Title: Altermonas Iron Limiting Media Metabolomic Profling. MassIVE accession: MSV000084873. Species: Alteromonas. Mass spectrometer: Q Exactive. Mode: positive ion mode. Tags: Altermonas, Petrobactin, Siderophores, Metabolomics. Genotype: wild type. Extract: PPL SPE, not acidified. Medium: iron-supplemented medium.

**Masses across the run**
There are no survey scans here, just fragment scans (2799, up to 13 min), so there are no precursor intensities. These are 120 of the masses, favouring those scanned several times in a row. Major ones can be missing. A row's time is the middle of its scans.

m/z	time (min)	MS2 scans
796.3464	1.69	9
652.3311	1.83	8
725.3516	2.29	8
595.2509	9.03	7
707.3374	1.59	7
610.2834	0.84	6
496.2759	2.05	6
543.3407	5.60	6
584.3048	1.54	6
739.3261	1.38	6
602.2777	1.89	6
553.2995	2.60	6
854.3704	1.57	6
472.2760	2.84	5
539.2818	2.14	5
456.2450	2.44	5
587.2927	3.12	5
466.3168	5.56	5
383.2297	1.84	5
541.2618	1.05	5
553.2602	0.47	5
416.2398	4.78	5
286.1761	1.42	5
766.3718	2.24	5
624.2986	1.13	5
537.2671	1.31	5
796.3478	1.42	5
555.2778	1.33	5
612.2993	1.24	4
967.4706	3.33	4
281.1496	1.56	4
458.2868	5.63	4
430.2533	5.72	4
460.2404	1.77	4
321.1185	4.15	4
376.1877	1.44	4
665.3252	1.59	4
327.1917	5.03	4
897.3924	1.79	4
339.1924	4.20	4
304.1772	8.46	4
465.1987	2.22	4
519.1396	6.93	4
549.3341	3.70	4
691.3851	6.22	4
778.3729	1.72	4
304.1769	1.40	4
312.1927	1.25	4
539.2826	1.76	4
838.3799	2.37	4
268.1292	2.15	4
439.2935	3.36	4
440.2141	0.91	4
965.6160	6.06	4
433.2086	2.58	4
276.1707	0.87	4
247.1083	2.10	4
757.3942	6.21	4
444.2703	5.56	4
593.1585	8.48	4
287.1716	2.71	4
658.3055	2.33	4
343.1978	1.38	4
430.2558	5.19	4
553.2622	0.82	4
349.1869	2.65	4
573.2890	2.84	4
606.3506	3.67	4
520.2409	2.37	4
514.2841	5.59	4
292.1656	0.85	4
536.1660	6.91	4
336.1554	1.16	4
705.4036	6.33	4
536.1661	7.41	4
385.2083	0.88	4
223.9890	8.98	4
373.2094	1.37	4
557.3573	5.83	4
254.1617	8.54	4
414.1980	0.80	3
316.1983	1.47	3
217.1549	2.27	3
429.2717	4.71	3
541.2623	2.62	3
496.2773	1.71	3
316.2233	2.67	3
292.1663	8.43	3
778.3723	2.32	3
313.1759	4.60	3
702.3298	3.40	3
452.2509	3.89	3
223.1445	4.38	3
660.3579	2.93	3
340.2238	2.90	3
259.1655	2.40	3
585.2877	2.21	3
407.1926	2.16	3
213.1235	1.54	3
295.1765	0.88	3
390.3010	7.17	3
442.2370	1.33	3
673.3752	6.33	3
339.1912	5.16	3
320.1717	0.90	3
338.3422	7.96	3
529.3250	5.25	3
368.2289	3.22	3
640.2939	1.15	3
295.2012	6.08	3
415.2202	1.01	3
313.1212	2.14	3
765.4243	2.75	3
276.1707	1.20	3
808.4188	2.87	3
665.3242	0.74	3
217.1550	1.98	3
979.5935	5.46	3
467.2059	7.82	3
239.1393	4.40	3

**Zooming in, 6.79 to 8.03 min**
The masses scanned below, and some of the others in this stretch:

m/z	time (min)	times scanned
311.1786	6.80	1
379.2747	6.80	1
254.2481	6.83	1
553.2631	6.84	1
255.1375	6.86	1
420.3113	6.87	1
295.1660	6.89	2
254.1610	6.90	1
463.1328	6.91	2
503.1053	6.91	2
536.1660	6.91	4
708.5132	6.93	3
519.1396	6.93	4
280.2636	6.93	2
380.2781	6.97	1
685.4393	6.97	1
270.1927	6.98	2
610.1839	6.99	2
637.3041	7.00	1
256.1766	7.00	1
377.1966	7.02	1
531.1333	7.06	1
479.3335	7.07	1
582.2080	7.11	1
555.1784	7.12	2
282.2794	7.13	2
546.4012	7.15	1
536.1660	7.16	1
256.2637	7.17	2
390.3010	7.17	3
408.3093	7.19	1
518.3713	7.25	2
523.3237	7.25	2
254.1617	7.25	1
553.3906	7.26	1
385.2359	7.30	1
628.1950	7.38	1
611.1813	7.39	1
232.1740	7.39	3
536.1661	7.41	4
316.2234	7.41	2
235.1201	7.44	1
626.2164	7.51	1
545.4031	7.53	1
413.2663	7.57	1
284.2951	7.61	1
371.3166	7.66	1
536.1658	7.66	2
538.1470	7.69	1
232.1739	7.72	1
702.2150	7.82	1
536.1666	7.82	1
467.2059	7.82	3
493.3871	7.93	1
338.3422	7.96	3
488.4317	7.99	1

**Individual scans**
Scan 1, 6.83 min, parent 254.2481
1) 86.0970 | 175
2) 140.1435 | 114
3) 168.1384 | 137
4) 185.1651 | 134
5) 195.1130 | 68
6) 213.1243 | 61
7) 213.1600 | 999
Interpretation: Fragments with one fitting formula: 140.1435 C9H18N+, 86.0970 C5H12N+. Commonly read as 86.0970 (leucine or isoleucine immonium), though other structures fit.

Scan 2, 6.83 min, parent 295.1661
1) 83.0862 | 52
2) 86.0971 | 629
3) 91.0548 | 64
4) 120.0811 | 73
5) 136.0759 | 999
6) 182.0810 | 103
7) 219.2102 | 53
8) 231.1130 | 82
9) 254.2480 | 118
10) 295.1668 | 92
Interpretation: Likely Ile-Tyr, CCC(C)C(N)C(=O)NC(Cc1ccc(O)cc1)C(=O)O or a close isomer (C15H22N2O4, [M+H]+). (p = 0.73). Likely class: Carboxylic acids and derivatives.
Peak formulas, by exact mass:
- 83.0862 = C6H11+
- 86.0971 = C5H12N+
- 91.0548 = C7H7+
- 120.0811 = C8H10N+
- 136.0759 = C8H10NO+
- 182.0810 = C9H12NO3+
- 231.1130 = C13H15N2O2+
- 295.1668 = precursor

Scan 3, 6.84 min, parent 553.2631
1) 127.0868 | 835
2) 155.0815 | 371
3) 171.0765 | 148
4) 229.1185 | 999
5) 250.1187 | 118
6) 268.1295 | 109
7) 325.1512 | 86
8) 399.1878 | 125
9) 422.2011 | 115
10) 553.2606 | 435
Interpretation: Tentatively NCC(=O)N1CCCC1C(=O)N1CC(O)CC1C(=O)NCC(=O)N1CCCC1C(=O)N1CC(O)CC1C(=O)O or a related isomer (C24H36N6O9, [M+H]+). (p = 0.55). Likely class: Carboxylic acids and derivatives.
Peak formulas, by exact mass:
- 127.0868 = C6H11N2O+
- 155.0815 = C7H11N2O2+
- 171.0765 = C7H11N2O3+
- 250.1187 = C12H16N3O3+
- 268.1295 = C12H18N3O4+
- 399.1878 = C17H27N4O7+
- 422.2011 = C16H30N4O9+•
- 553.2606 = precursor

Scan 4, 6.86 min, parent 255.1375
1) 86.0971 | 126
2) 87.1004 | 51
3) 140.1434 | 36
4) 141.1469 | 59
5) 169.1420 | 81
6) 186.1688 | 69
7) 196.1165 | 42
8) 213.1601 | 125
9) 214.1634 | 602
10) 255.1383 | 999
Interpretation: Fragments with one fitting formula: 140.1434 C9H18N+, 86.0971 C5H12N+. Commonly read as 86.0971 (leucine or isoleucine immonium), though other structures fit.

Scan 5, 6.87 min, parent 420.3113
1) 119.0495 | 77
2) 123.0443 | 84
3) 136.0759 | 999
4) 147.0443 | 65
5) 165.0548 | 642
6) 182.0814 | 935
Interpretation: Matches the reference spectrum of Tyr-C16:0. Formula C25H41NO4, ion [M+H]+, structure CCCCCCCCCCCCCCCC(=O)NC(Cc1ccc(O)cc1)C(=O)O. Chain isomers are possible. Belongs to Carboxylic acids and derivatives.
Peak formulas, by exact mass:
- 119.0495 = C8H7O+
- 123.0443 = C7H7O2+
- 136.0759 = C8H10NO+
- 147.0443 = C9H7O2+
- 165.0548 = C9H9O3+
- 182.0814 = C9H12NO3+

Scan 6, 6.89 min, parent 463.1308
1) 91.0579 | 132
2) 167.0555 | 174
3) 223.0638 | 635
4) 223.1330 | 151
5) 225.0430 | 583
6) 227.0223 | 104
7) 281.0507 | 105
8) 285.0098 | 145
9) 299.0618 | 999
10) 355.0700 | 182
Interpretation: [M+H-2H2O]+ of C23H25F3N2O5S; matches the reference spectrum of CC1CN(c2ccc(OC(F)(F)F)cc2)CC(C)N1S(=O)(=O)c1cccc2c1CC(C(=O)O)C2.
Peak formulas, by exact mass:
- 91.0579 = C4H11S+
- 299.0618 = C16H9F2N2O2+

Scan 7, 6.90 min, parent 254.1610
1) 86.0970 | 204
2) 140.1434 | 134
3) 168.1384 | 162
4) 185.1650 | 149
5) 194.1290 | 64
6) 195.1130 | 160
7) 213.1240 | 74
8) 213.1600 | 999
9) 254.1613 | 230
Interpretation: Best ion formula, uncertain: C11H20N5O2+.

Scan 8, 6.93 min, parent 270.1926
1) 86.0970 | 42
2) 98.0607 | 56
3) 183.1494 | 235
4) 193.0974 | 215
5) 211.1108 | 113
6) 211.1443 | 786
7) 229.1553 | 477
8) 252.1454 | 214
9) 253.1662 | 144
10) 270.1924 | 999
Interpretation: Best ion formula, uncertain: C12H24N5O2+. (p = 0.61).
Chance of each structure for C12H23N5O2 [M+H]+:
- cyclo(L-Leu-Arg), CC(C)CC1NC(=O)C(CCCNC(=N)N)NC1=O (27%)
- CCC(C)C1NC(=O)C(CCCNC(=N)N)NC1=O (in silico) (3%)
- something else (70%)
Peak formulas, by exact mass:
- 86.0970 = C5H12N+
- 98.0607 = C5H8NO+
- 183.1494 = C10H19N2O+ (C2H5N3O lost)
- 211.1443 = C11H19N2O2+ (CH5N3 lost)
- 253.1662 = C12H21N4O2+ (NH3 lost)
- 270.1924 = precursor

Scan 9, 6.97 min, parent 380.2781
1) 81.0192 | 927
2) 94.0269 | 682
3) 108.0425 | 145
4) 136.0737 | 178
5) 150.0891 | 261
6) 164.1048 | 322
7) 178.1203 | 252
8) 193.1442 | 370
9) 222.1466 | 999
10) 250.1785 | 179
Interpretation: No confident match or formula.

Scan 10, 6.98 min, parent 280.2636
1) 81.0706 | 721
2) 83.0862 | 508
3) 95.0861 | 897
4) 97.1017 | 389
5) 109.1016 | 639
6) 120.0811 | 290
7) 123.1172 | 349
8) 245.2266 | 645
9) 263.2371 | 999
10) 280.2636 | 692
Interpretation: Composition C18H34NO+; not identified further. (p = 1.00). Likely class: Fatty Acyls.
Peak formulas, by exact mass:
- 81.0706 = C6H9+
- 83.0862 = C6H11+
- 95.0861 = C7H11+
- 97.1017 = C7H13+
- 109.1016 = C8H13+
- 120.0811 = C8H10N+
- 123.1172 = C9H15+
- 245.2266 = C18H29+ (H2O + NH3 lost)
- 263.2371 = C18H31O+ (NH3 lost)
- 280.2636 = precursor

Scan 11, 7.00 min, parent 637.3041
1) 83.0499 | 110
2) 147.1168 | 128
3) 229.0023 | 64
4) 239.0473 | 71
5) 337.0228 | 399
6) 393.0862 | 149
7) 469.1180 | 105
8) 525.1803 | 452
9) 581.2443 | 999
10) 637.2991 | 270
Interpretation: [M+H]+ of C33H50O8P2; best candidate, uncertain: CC(C)(C)c1ccc(OP2(=O)OCC3(CO2)COP(=O)(Oc2ccc(C(C)(C)C)cc2C(C)(C)C)OC3)c(C(C)(C)C)c1. (p = 0.64).
Chance of each structure for C33H50O8P2 [M+H]+:
- CC(C)(C)c1ccc(OP2(=O)OCC3(CO2)COP(=O)(Oc2ccc(C(C)(C)C)cc2C(C)(C)C)OC3)c(C(C)(C)C)c1 (64%)
- something else (36%)
Peak formulas, by exact mass:
- 83.0499 = C5H7O+
- 147.1168 = C11H15+
- 229.0023 = C5H11O6P2+
- 239.0473 = C11H12O4P+
- 337.0228 = C11H15O8P2+
- 393.0862 = C15H23O8P2+
- 469.1180 = C21H27O8P2+
- 525.1803 = C25H35O8P2+
- 581.2443 = C29H43O8P2+ (C4H8 lost)
- 637.2991 = precursor

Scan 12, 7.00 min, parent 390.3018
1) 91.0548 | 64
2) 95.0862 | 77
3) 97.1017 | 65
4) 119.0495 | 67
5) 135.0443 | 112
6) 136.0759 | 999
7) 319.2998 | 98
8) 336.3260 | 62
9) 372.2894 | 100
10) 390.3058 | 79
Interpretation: Composition C24H40NO3+; not identified further. (p = 1.00).
Peak formulas, by exact mass:
- 91.0548 = C7H7+
- 95.0862 = C7H11+
- 97.1017 = C7H13+
- 119.0495 = C8H7O+
- 135.0443 = C8H7O2+
- 136.0759 = C8H10NO+
- 319.2998 = C22H39O+ (C2HNO2 lost)
- 372.2894 = C24H38NO2+ (H2O lost)

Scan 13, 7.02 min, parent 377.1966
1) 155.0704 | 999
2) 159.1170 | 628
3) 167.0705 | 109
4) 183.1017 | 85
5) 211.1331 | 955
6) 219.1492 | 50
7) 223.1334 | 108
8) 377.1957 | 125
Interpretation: Ion C21H29O6+, likely [M+H]+ of C21H28O6; structure open. (p = 0.71).
Peak formulas, by exact mass:
- 155.0704 = C8H11O3+
- 159.1170 = C12H15+
- 167.0705 = C9H11O3+
- 183.1017 = C10H15O3+
- 211.1331 = C12H19O3+
- 223.1334 = C13H19O3+
- 377.1957 = precursor

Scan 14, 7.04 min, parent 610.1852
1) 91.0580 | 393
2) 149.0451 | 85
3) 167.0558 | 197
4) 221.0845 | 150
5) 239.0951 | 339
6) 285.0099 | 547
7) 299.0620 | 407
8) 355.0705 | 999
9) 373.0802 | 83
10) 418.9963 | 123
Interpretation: Likely siloxane background ion. (p = 0.95)

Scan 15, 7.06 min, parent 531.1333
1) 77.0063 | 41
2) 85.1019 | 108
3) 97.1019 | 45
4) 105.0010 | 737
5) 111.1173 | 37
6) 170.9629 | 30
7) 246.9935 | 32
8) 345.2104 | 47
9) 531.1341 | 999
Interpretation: Fragments with one fitting formula: 97.1019 C7H13+, 85.1019 C6H13+.

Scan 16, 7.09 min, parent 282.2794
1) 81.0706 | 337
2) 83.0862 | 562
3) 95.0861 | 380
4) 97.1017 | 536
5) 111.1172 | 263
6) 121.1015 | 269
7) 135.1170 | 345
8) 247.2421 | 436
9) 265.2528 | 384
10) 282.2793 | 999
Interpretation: A weak lead: FA 18:1 amide, C18H35NO, [M+H]+. (p = 0.52).
Peak formulas, by exact mass:
- 81.0706 = C6H9+
- 83.0862 = C6H11+
- 95.0861 = C7H11+
- 97.1017 = C7H13+
- 111.1172 = C8H15+
- 121.1015 = C9H13+
- 135.1170 = C10H15+
- 247.2421 = C18H31+ (H2O + NH3 lost)
- 265.2528 = C18H33O+ (NH3 lost)
- 282.2793 = precursor

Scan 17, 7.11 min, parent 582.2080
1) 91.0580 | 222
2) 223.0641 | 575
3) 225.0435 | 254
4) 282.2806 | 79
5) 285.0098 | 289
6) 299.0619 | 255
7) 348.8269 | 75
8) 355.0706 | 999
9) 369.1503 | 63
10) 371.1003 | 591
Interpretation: Likely siloxane background ion. (p = 0.95)

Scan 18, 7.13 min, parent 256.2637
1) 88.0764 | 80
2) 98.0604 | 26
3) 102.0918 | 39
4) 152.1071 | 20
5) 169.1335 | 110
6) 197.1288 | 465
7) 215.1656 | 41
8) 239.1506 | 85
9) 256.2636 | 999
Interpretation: Best ion formula, uncertain: C16H34NO+.

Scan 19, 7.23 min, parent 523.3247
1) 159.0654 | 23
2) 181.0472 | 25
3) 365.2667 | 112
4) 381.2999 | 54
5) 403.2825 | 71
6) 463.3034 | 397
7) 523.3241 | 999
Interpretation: Ion C27H48NaO8+, likely [M+Na]+ of C27H48O8; structure open. (p = 1.00).
Peak formulas, by exact mass:
- 159.0654 = C7H11O4+
- 181.0472 = C7H10NaO4+
- 365.2667 = C20H38NaO4+
- 463.3034 = C25H44NaO6+ (C2H4O2 lost)
- 523.3241 = precursor

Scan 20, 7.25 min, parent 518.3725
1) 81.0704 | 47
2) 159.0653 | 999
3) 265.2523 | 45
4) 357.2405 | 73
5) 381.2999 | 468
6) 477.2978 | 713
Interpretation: Ion C27H52NO8+, likely [M+NH4]+ of C27H48O8; structure open. (p = 0.95).
Chance of each structure for C27H48O8 [M+NH4]+:
- 2,3-diacetyloxypropyl 12-acetyloxyoctadecanoate, CCCCCCC(CCCCCCCCCCC(=O)OCC(COC(C)=O)OC(C)=O)OC(C)=O (45%)
- 1,3-diacetyloxypropan-2-yl 12-acetyloxyoctadecanoate, CCCCCCC(CCCCCCCCCCC(=O)OC(COC(C)=O)COC(C)=O)OC(C)=O (7%)
- CCCCCCCC(CCCCCCCCCC(=O)OCC(COC(C)=O)OC(C)=O)OC(C)=O (6%)
- 2,3-diacetyloxypropyl 9-acetyloxyoctadecanoate, CCCCCCCCCC(CCCCCCCC(=O)OCC(COC(C)=O)OC(C)=O)OC(C)=O (4%)
- 1,3-diacetyloxypropan-2-yl 10-acetyloxyoctadecanoate, CCCCCCCCC(CCCCCCCCC(=O)OC(COC(C)=O)COC(C)=O)OC(C)=O (3%)
- something else (35%)
Peak formulas, by exact mass:
- 81.0704 = C6H9+
- 159.0653 = C7H11O4+
- 265.2523 = C18H33O+
- 381.2999 = C23H41O4+

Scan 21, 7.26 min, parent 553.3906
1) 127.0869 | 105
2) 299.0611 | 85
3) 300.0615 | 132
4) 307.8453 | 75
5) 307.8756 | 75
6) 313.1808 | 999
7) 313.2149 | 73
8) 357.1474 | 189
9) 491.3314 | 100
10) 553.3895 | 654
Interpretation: Best ion formula, uncertain: C30H58NaO5S+. This ion alone may not settle the call. (p = 0.61).
Peak formulas, by exact mass:
- 313.1808 = C15H30NaO3S+
- 553.3895 = precursor

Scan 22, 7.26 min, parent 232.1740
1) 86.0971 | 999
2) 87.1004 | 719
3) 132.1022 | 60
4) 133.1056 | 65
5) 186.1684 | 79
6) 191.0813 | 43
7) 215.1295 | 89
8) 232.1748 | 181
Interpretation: Fragments with one fitting formula: 86.0971 C5H12N+. Commonly read as 86.0971 (leucine or isoleucine immonium), though other structures fit.

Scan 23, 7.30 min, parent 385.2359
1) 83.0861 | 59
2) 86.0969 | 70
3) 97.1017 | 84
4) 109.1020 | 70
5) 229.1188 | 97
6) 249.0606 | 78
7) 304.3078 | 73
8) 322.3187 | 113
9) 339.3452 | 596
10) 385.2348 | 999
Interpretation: Fragments with one fitting formula: 109.1020 C8H13+, 97.1017 C7H13+, 86.0969 C5H12N+, 83.0861 C6H11+.

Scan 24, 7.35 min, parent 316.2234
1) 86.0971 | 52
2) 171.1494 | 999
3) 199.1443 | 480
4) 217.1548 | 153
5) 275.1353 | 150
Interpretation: Tentatively CC(C)C(N)C(=O)NC(C(=O)NC(C(=O)O)C(C)C)C(C)C or a related isomer (C15H29N3O4, [M+H]+). (p = 0.51).
Chance of each structure for C15H29N3O4 [M+H]+:
- CC(C)C(N)C(=O)NC(C(=O)NC(C(=O)O)C(C)C)C(C)C (42%)
- something else (58%)
Peak formulas, by exact mass:
- 86.0971 = C5H12N+
- 171.1494 = C9H19N2O+
- 199.1443 = C10H19N2O2+
- 217.1548 = C10H21N2O3+ (C5H9NO lost)

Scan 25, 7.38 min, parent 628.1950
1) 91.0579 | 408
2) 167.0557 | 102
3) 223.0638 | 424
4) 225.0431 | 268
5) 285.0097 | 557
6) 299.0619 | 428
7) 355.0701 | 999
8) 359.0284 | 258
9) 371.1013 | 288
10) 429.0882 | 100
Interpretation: Likely siloxane background ion. (p = 0.95)

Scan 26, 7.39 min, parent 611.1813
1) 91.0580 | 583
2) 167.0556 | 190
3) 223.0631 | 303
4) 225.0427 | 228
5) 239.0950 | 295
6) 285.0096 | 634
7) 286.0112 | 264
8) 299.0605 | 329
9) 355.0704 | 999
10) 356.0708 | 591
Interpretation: Likely siloxane background ion. (p = 0.95)

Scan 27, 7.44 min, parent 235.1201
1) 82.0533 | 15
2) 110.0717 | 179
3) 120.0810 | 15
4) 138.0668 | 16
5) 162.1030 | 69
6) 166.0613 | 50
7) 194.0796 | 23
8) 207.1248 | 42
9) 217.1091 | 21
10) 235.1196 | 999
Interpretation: Formula C11H14N4O2, ion [M+H]+. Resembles Cyclo(his-pro) (O=C1NC(Cc2cnc[nH]2)C(=O)N2CCCC12) but not peak for peak; possibly an isomer. (Carboxylic acids and derivatives).
Peak formulas, by exact mass:
- 110.0717 = C5H8N3+
- 138.0668 = C6H8N3O+ (C5H7NO lost)
- 162.1030 = C9H12N3+ (C2H3NO2 lost)
- 166.0613 = C7H8N3O2+ (C4H7N lost)
- 207.1248 = C10H15N4O+ (CO lost)
- 217.1091 = C11H13N4O+ (H2O lost)
- 235.1196 = precursor

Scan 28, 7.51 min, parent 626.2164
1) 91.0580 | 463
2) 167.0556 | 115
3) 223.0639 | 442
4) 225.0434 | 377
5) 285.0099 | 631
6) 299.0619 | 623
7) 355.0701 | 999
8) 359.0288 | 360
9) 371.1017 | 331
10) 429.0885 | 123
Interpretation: Likely siloxane background ion. (p = 0.95)

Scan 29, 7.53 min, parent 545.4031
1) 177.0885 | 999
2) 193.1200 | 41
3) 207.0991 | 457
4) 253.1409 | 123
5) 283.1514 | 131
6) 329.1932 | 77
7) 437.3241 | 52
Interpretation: Ranked ion formulas (unconfirmed): C28H58NaO8+ 0.17.

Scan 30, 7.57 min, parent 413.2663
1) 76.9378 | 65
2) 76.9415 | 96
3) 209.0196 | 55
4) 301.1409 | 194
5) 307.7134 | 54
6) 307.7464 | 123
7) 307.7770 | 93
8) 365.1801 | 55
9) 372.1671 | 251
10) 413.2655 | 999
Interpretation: Composition C24H38NaO4+; not identified further. This scan alone may not settle the call.

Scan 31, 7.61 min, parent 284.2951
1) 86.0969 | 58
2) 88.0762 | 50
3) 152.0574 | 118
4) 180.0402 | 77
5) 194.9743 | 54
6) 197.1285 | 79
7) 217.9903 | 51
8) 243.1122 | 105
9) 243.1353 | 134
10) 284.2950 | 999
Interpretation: Composition C18H38NO+; not identified further.

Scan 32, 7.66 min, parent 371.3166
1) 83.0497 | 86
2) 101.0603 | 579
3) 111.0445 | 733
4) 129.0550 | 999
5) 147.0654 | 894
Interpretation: C22H42O4, [M+H]+: Di(2-ethylhexyl) adipate or an isomer (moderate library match). CCCCC(CC)COC(=O)CCCCC(=O)OCC(CC)CCCC. Compound class: Fatty Acyls.
Peak formulas, by exact mass:
- 83.0497 = C5H7O+
- 101.0603 = C5H9O2+
- 111.0445 = C6H7O2+
- 129.0550 = C6H9O3+
- 147.0654 = C6H11O4+

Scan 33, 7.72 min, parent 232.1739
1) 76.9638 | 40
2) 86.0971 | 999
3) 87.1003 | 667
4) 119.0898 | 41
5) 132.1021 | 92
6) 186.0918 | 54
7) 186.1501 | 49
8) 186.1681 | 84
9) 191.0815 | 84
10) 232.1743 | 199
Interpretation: Fragments with one fitting formula: 86.0971 C5H12N+. Commonly read as 86.0971 (leucine or isoleucine immonium), though other structures fit.

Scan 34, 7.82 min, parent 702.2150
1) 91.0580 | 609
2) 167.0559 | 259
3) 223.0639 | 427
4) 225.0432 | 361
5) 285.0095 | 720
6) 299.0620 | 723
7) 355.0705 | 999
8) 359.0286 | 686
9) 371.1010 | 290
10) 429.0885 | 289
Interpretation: Likely siloxane background ion. (p = 0.95)

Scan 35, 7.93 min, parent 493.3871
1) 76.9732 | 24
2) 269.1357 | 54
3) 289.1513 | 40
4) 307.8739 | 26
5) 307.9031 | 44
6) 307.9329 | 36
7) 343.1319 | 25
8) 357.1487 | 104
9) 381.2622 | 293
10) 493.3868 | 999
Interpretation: Ion C28H54NaO5+, likely [M+Na]+ of C28H54O5; structure open. (p = 0.94).
Chance of each structure for C28H54O5 [M+Na]+:
- 2-ethylhexyl 6-[6-(2-ethylhexoxy)-6-oxohexoxy]hexanoate, CCCCC(CC)COC(=O)CCCCCOCCCCCC(=O)OCC(CC)CCCC (24%)
- something else (76%)
Peak formulas, by exact mass:
- 269.1357 = C12H22NaO5+
- 381.2622 = C20H38NaO5+
- 493.3868 = precursor

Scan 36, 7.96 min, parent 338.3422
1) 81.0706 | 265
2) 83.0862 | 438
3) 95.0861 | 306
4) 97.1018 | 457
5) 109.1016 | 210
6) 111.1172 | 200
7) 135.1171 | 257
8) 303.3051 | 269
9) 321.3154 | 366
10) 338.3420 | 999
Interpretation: Ion C22H44NO+, likely [M+H]+ of C22H43NO; structure open. (p = 0.98). Likely class: Fatty Acyls.
Peak formulas, by exact mass:
- 81.0706 = C6H9+
- 83.0862 = C6H11+
- 95.0861 = C7H11+
- 97.1018 = C7H13+
- 109.1016 = C8H13+
- 111.1172 = C8H15+
- 135.1171 = C10H15+
- 303.3051 = C22H39+ (H2O + NH3 lost)
- 321.3154 = C22H41O+ (NH3 lost)
- 338.3420 = precursor

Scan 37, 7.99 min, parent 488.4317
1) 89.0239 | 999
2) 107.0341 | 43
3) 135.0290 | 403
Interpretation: Appears at about the same time as scan 35, and together they fit one molecule, C28H54O5, as [M+Na]+ there and [M+NH4]+ here. That would make the ion C28H58NO5+.
Peak formulas, by exact mass:
- 89.0239 = C3H5O3+
- 107.0341 = C3H7O4+
- 135.0290 = C4H7O5+

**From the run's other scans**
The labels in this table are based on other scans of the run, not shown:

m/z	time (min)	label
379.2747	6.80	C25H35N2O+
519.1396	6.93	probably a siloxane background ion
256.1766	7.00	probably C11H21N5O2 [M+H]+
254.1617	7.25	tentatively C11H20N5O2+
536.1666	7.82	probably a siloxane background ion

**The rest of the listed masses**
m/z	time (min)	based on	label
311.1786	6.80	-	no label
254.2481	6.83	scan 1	no label
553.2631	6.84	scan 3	tentatively NCC(=O)N1CCCC1C(=O)N1CC(O)CC1C(=O)NCC(=O)N1CCCC1C(=O)N1CC(O)CC1C(=O)O or an isomer, C24H36N6O9 [M+H]+
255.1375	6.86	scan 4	no label
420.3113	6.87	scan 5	putatively Tyr-C16:0 or an isomer, C25H41NO4 [M+H]+
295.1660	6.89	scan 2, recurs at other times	likely Ile-Tyr or an isomer, C15H22N2O4 [M+H]+ (perhaps background, or a peak's tail)
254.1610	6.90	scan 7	tentatively C11H20N5O2+
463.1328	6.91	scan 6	putatively CC1CN(c2ccc(OC(F)(F)F)cc2)CC(C)N1S(=O)(=O)c1cccc2c1CC(C(=O)O)C2, C23H25F3N2O5S [M+H-2H2O]+
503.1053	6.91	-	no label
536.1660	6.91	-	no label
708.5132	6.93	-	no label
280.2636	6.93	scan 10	C18H34NO+
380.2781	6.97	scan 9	no label
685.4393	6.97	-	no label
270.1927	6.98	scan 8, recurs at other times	tentatively C12H24N5O2+ (perhaps background, or a peak's tail)
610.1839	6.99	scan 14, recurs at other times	probably a siloxane background ion (perhaps background, or a peak's tail)
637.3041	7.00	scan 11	tentatively CC(C)(C)c1ccc(OP2(=O)OCC3(CO2)COP(=O)(Oc2ccc(C(C)(C)C)cc2C(C)(C)C)OC3)c(C(C)(C)C)c1, C33H50O8P2 [M+H]+, usually a lab contaminant
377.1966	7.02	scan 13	probably C21H28O6 [M+H]+
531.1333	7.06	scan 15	no label
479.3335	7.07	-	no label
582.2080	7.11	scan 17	probably a siloxane background ion
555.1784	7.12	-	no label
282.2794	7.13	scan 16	tentatively FA 18:1 amide, C18H35NO [M+H]+, usually a lab contaminant
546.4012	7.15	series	probably an ethoxylated polymer, one of a series 44.026 Da apart in neutral mass
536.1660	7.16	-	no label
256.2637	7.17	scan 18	tentatively C16H34NO+
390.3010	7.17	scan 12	C24H40NO3+
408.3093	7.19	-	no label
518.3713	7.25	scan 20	probably C27H48O8 [M+NH4]+
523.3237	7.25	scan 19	probably C27H48O8 [M+Na]+
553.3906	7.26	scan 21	tentatively C30H58NaO5S+
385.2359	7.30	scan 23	no label
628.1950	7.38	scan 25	probably a siloxane background ion
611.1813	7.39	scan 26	probably a siloxane background ion
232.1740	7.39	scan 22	no label
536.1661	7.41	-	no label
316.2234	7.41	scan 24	tentatively CC(C)C(N)C(=O)NC(C(=O)NC(C(=O)O)C(C)C)C(C)C or an isomer, C15H29N3O4 [M+H]+
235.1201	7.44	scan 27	tentatively Cyclo(his-pro) or an isomer, C11H14N4O2 [M+H]+
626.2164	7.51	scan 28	probably a siloxane background ion
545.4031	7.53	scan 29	no label
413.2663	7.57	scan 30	probably C24H38NaO4+
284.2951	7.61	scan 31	probably C18H38NO+
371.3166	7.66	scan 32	tentatively Di(2-ethylhexyl) adipate or an isomer, C22H42O4 [M+H]+, usually a lab contaminant
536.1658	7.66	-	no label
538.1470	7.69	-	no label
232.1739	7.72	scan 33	no label
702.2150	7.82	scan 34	probably a siloxane background ion
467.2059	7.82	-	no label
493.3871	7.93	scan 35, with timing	probably [M+Na]+ of the molecule that gives 488.4317 (C28H54O5)
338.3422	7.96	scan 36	probably C22H43NO [M+H]+
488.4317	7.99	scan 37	probably C28H54O5 [M+NH4]+

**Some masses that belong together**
- At 7.99 min, 2 masses probably come from one molecule, C28H54O5: 488.4317 [M+NH4]+ and 493.3871 [M+Na]+.